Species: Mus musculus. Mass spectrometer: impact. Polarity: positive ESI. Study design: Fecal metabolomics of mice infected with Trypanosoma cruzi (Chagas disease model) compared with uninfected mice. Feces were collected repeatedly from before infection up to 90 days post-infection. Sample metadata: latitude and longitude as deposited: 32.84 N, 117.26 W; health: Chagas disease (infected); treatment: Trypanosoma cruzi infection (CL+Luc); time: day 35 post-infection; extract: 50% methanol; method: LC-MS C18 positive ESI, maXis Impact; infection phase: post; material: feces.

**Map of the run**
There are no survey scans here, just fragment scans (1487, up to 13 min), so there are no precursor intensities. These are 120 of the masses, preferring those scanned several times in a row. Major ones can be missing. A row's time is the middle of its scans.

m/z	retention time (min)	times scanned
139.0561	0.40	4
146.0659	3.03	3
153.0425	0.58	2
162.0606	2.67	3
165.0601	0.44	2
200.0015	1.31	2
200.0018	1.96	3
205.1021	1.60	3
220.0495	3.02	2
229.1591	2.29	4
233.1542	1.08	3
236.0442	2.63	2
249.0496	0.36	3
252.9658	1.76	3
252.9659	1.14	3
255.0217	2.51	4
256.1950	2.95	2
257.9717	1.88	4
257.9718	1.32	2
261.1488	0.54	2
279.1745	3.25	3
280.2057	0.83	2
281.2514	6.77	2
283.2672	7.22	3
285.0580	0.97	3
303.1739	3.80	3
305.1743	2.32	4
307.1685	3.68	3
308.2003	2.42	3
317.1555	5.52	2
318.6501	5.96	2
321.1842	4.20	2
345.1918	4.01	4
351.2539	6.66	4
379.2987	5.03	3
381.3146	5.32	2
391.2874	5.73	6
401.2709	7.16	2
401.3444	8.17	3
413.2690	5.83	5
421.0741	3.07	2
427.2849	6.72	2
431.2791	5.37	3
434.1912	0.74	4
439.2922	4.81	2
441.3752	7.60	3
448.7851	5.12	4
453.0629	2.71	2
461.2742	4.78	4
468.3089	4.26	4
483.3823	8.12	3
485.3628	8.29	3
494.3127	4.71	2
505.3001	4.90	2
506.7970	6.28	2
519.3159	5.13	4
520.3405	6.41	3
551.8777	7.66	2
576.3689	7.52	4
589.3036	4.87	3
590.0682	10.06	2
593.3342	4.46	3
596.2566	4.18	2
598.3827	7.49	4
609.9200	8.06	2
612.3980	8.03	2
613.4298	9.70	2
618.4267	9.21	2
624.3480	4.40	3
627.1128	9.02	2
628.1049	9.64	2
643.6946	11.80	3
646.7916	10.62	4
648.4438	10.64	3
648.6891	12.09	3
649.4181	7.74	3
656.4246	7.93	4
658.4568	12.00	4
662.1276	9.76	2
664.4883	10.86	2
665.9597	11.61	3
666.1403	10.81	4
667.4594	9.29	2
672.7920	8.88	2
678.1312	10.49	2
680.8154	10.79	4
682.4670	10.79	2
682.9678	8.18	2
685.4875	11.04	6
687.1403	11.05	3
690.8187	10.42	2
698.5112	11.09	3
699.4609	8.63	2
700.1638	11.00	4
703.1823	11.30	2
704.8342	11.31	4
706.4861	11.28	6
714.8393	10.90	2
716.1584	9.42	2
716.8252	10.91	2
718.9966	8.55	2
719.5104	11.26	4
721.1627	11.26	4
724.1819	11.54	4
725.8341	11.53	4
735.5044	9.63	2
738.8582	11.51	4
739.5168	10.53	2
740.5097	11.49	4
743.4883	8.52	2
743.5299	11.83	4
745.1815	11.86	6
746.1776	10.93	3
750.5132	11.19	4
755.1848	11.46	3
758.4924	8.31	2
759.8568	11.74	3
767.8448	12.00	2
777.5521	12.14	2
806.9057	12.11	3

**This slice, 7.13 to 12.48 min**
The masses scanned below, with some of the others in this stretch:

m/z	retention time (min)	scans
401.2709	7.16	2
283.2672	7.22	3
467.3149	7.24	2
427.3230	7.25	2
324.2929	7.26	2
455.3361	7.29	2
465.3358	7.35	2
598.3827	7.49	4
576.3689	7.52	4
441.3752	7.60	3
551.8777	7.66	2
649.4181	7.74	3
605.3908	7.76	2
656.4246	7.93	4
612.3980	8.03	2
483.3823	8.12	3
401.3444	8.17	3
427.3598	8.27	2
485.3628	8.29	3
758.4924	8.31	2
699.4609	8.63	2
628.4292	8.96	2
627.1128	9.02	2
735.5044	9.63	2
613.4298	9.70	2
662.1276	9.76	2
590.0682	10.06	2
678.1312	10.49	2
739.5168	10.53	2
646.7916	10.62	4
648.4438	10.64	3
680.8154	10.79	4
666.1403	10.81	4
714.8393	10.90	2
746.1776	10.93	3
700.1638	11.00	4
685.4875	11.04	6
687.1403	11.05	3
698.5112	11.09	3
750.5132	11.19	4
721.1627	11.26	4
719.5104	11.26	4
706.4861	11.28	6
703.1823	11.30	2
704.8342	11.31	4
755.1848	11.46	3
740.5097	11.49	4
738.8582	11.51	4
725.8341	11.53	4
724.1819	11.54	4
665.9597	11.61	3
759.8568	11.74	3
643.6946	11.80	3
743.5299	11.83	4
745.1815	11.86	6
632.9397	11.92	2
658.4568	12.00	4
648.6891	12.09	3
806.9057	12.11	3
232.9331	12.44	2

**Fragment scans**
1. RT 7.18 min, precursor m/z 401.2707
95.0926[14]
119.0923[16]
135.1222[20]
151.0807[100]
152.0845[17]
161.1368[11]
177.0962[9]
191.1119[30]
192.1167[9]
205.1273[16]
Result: Ion formula probably C25H37O4+. Much of the strong signal is not assigned to this ion.

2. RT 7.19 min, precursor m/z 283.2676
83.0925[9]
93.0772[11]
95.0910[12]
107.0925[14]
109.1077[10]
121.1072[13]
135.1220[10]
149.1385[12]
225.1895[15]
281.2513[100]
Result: Ion formula probably C18H35O2+. Much of the strong signal is not assigned to this ion.

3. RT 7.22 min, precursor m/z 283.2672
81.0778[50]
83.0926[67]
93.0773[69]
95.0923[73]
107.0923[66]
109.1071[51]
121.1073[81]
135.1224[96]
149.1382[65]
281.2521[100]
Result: Ion formula probably C18H35O2+. Much of the strong signal is not assigned to this ion.

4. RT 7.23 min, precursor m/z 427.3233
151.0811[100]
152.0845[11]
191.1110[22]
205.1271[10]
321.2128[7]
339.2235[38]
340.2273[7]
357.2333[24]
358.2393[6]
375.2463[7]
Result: Likely formula C28H42O3 ([M+H]+, ion C28H43O3+). Much of the strong signal is not assigned to this ion.

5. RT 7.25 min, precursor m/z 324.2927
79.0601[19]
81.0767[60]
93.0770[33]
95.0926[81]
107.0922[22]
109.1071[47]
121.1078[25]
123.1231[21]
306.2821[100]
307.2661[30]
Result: Ion formula probably C20H38NO2+. This scan alone may not settle the call. Much of the strong signal is not assigned to this ion.

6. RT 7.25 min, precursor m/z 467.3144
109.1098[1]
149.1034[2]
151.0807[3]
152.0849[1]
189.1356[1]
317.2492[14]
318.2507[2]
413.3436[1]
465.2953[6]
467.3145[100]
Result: Ion formula probably C28H44NaO4+. This scan alone may not settle the call.

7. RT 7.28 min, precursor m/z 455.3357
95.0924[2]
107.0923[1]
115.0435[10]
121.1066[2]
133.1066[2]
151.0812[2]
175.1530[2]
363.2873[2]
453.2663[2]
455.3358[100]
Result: Ion formula probably C24H48NaO6+. This scan alone may not settle the call.

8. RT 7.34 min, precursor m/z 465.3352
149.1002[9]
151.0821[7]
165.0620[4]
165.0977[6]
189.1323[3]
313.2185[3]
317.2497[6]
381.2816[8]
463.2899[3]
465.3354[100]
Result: Ion formula probably C29H46NaO3+. This ion alone may not settle the call.

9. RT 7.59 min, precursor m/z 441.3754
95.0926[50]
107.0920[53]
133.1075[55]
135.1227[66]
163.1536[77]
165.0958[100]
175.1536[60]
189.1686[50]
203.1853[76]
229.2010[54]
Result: Composition C30H49O2+; not identified further. This scan alone may not settle the call. Much of the strong signal is not assigned to this ion.

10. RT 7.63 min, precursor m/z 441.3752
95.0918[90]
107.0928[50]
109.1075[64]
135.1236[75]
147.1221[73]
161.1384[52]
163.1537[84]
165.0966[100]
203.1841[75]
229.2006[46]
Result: Composition C30H49O2+; not identified further. Much of the strong signal is not assigned to this ion.

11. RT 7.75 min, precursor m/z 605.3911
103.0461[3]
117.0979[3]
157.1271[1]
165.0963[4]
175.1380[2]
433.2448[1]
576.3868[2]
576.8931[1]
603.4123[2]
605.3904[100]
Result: No formula scored well. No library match.

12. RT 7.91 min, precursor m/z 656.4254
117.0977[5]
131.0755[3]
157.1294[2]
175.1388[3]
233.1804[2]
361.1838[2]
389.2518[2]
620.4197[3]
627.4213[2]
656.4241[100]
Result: No formula scored well. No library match.

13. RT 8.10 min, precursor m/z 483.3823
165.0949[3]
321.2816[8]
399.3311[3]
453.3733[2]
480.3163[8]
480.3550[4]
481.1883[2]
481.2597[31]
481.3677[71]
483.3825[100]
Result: Ion formula probably C30H52NaO3+. This scan alone may not settle the call.

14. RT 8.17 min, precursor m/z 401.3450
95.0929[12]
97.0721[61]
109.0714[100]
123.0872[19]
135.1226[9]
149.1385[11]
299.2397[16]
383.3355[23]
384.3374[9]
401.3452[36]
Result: Likely formula C27H44O2 ([M+H]+, ion C27H45O2+). Much of the strong signal is not assigned to this ion.

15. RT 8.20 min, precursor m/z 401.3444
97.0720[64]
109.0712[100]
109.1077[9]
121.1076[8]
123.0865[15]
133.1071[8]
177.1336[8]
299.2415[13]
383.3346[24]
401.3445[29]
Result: Likely formula C27H44O2 ([M+H]+, ion C27H45O2+). Much of the strong signal is not assigned to this ion.

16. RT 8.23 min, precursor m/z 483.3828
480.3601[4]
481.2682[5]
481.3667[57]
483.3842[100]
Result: Ion formula probably C30H52NaO3+.

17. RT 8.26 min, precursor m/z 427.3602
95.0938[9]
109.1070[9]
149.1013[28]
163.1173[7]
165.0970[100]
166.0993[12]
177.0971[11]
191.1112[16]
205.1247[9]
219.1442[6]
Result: Ion formula probably C29H47O2+. This scan alone may not settle the call. Much of the strong signal is not assigned to this ion.

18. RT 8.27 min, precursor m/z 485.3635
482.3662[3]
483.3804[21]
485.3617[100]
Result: Composition C29H50NaO4+; not identified further. This ion alone may not settle the call.

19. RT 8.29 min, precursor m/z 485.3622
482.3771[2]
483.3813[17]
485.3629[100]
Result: Composition C29H50NaO4+; not identified further. This ion alone may not settle the call.

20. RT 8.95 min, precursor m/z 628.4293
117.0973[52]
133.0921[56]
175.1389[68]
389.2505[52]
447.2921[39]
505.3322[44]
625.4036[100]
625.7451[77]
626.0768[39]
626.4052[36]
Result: Reads as siloxane background ion. This scan alone may not settle the call.

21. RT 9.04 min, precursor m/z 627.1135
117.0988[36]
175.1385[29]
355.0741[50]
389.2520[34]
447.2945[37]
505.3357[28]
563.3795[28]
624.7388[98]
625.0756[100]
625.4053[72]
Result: Reads as siloxane background ion.

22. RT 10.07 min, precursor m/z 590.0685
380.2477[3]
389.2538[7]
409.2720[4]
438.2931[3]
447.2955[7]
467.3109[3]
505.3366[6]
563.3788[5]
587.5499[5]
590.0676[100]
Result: Reads as inorganic or metal-containing ion. This scan alone may not settle the call.

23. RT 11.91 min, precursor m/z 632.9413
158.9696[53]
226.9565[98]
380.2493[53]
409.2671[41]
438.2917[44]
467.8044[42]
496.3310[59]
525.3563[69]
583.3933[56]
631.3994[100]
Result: Reads as inorganic or metal-containing ion. This scan alone may not settle the call.

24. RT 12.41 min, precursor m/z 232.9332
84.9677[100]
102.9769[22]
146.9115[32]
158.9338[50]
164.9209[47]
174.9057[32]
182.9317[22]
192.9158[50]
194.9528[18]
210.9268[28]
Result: Reads as inorganic or metal-containing ion.

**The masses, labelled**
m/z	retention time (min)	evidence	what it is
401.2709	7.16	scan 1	tentatively C25H37O4+ (the spectrum may be mixed)
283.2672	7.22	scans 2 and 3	tentatively C18H35O2+ (the spectrum may be mixed)
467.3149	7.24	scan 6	tentatively C28H44NaO4+
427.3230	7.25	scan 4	probably C28H42O3 [M+H]+ (the spectrum may be mixed)
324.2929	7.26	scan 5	tentatively C20H38NO2+ (the spectrum may be mixed)
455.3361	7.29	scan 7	tentatively C24H48NaO6+
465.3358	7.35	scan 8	tentatively C29H46NaO3+
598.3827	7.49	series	probably a PEG-type polymer or detergent, one of a series 44.026 Da apart in neutral mass
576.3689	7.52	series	probably a PEG-type polymer or detergent, one of a series 44.026 Da apart in neutral mass
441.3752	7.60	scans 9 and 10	probably C30H49O2+ (the spectrum may be mixed)
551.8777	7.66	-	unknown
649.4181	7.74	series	probably a PEG-type polymer or detergent, one of a series 44.026 Da apart in neutral mass
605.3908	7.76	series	probably a PEG-type polymer or detergent, one of a series 44.026 Da apart in neutral mass
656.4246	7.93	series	probably a PEG-type polymer or detergent, one of a series 44.026 Da apart in neutral mass
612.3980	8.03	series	probably a PEG-type polymer or detergent, one of a series 44.026 Da apart in neutral mass
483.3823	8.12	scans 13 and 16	tentatively C30H52NaO3+
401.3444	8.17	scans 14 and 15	probably C27H44O2 [M+H]+ (the spectrum may be mixed)
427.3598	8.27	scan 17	tentatively C29H47O2+ (the spectrum may be mixed)
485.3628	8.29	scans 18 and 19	probably C29H50NaO4+
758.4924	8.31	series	probably a PEG-type polymer or detergent, one of a series 44.026 Da apart in neutral mass
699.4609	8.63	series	probably a PEG-type polymer or detergent, one of a series 44.026 Da apart in neutral mass
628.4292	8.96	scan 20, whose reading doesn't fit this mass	unknown
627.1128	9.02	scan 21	probably a siloxane background ion
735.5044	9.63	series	probably a PEG-type polymer or detergent, one of a series 44.026 Da apart in neutral mass
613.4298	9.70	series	probably a PEG-type polymer or detergent, one of a series 44.026 Da apart in neutral mass
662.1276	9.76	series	probably a PEG-type polymer or detergent, one of a series 44.026 Da apart in neutral mass
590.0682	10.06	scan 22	probably an inorganic or metal-containing ion
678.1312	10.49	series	probably a PEG-type polymer or detergent, one of a series 44.026 Da apart in neutral mass
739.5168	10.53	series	probably a PEG-type polymer or detergent, one of a series 44.026 Da apart in neutral mass
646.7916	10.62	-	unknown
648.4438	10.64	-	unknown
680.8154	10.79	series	probably a PEG-type polymer or detergent, one of a series 44.026 Da apart in neutral mass
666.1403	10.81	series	probably a PEG-type polymer or detergent, one of a series 44.026 Da apart in neutral mass
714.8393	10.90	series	probably a PEG-type polymer or detergent, one of a series 44.026 Da apart in neutral mass
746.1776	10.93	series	probably a PEG-type polymer or detergent, one of a series 44.026 Da apart in neutral mass
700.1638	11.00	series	probably a PEG-type polymer or detergent, one of a series 44.026 Da apart in neutral mass
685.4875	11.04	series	probably a PEG-type polymer or detergent, one of a series 44.026 Da apart in neutral mass
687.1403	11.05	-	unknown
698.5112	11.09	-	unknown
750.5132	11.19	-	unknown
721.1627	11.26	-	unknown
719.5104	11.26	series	probably a PEG-type polymer or detergent, one of a series 44.026 Da apart in neutral mass
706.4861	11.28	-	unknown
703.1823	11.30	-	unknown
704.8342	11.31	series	probably a PEG-type polymer or detergent, one of a series 44.026 Da apart in neutral mass
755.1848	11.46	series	probably a PEG-type polymer or detergent, one of a series 44.026 Da apart in neutral mass
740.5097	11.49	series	probably a PEG-type polymer or detergent, one of a series 44.026 Da apart in neutral mass
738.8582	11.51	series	probably a PEG-type polymer or detergent, one of a series 44.026 Da apart in neutral mass
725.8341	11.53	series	probably a PEG-type polymer or detergent, one of a series 44.026 Da apart in neutral mass
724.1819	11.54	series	probably a PEG-type polymer or detergent, one of a series 44.026 Da apart in neutral mass
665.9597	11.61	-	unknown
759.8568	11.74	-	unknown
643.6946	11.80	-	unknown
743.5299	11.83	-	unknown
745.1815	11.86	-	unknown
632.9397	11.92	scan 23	probably an inorganic or metal-containing ion
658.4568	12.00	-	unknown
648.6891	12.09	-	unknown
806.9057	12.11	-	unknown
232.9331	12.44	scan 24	probably an inorganic or metal-containing ion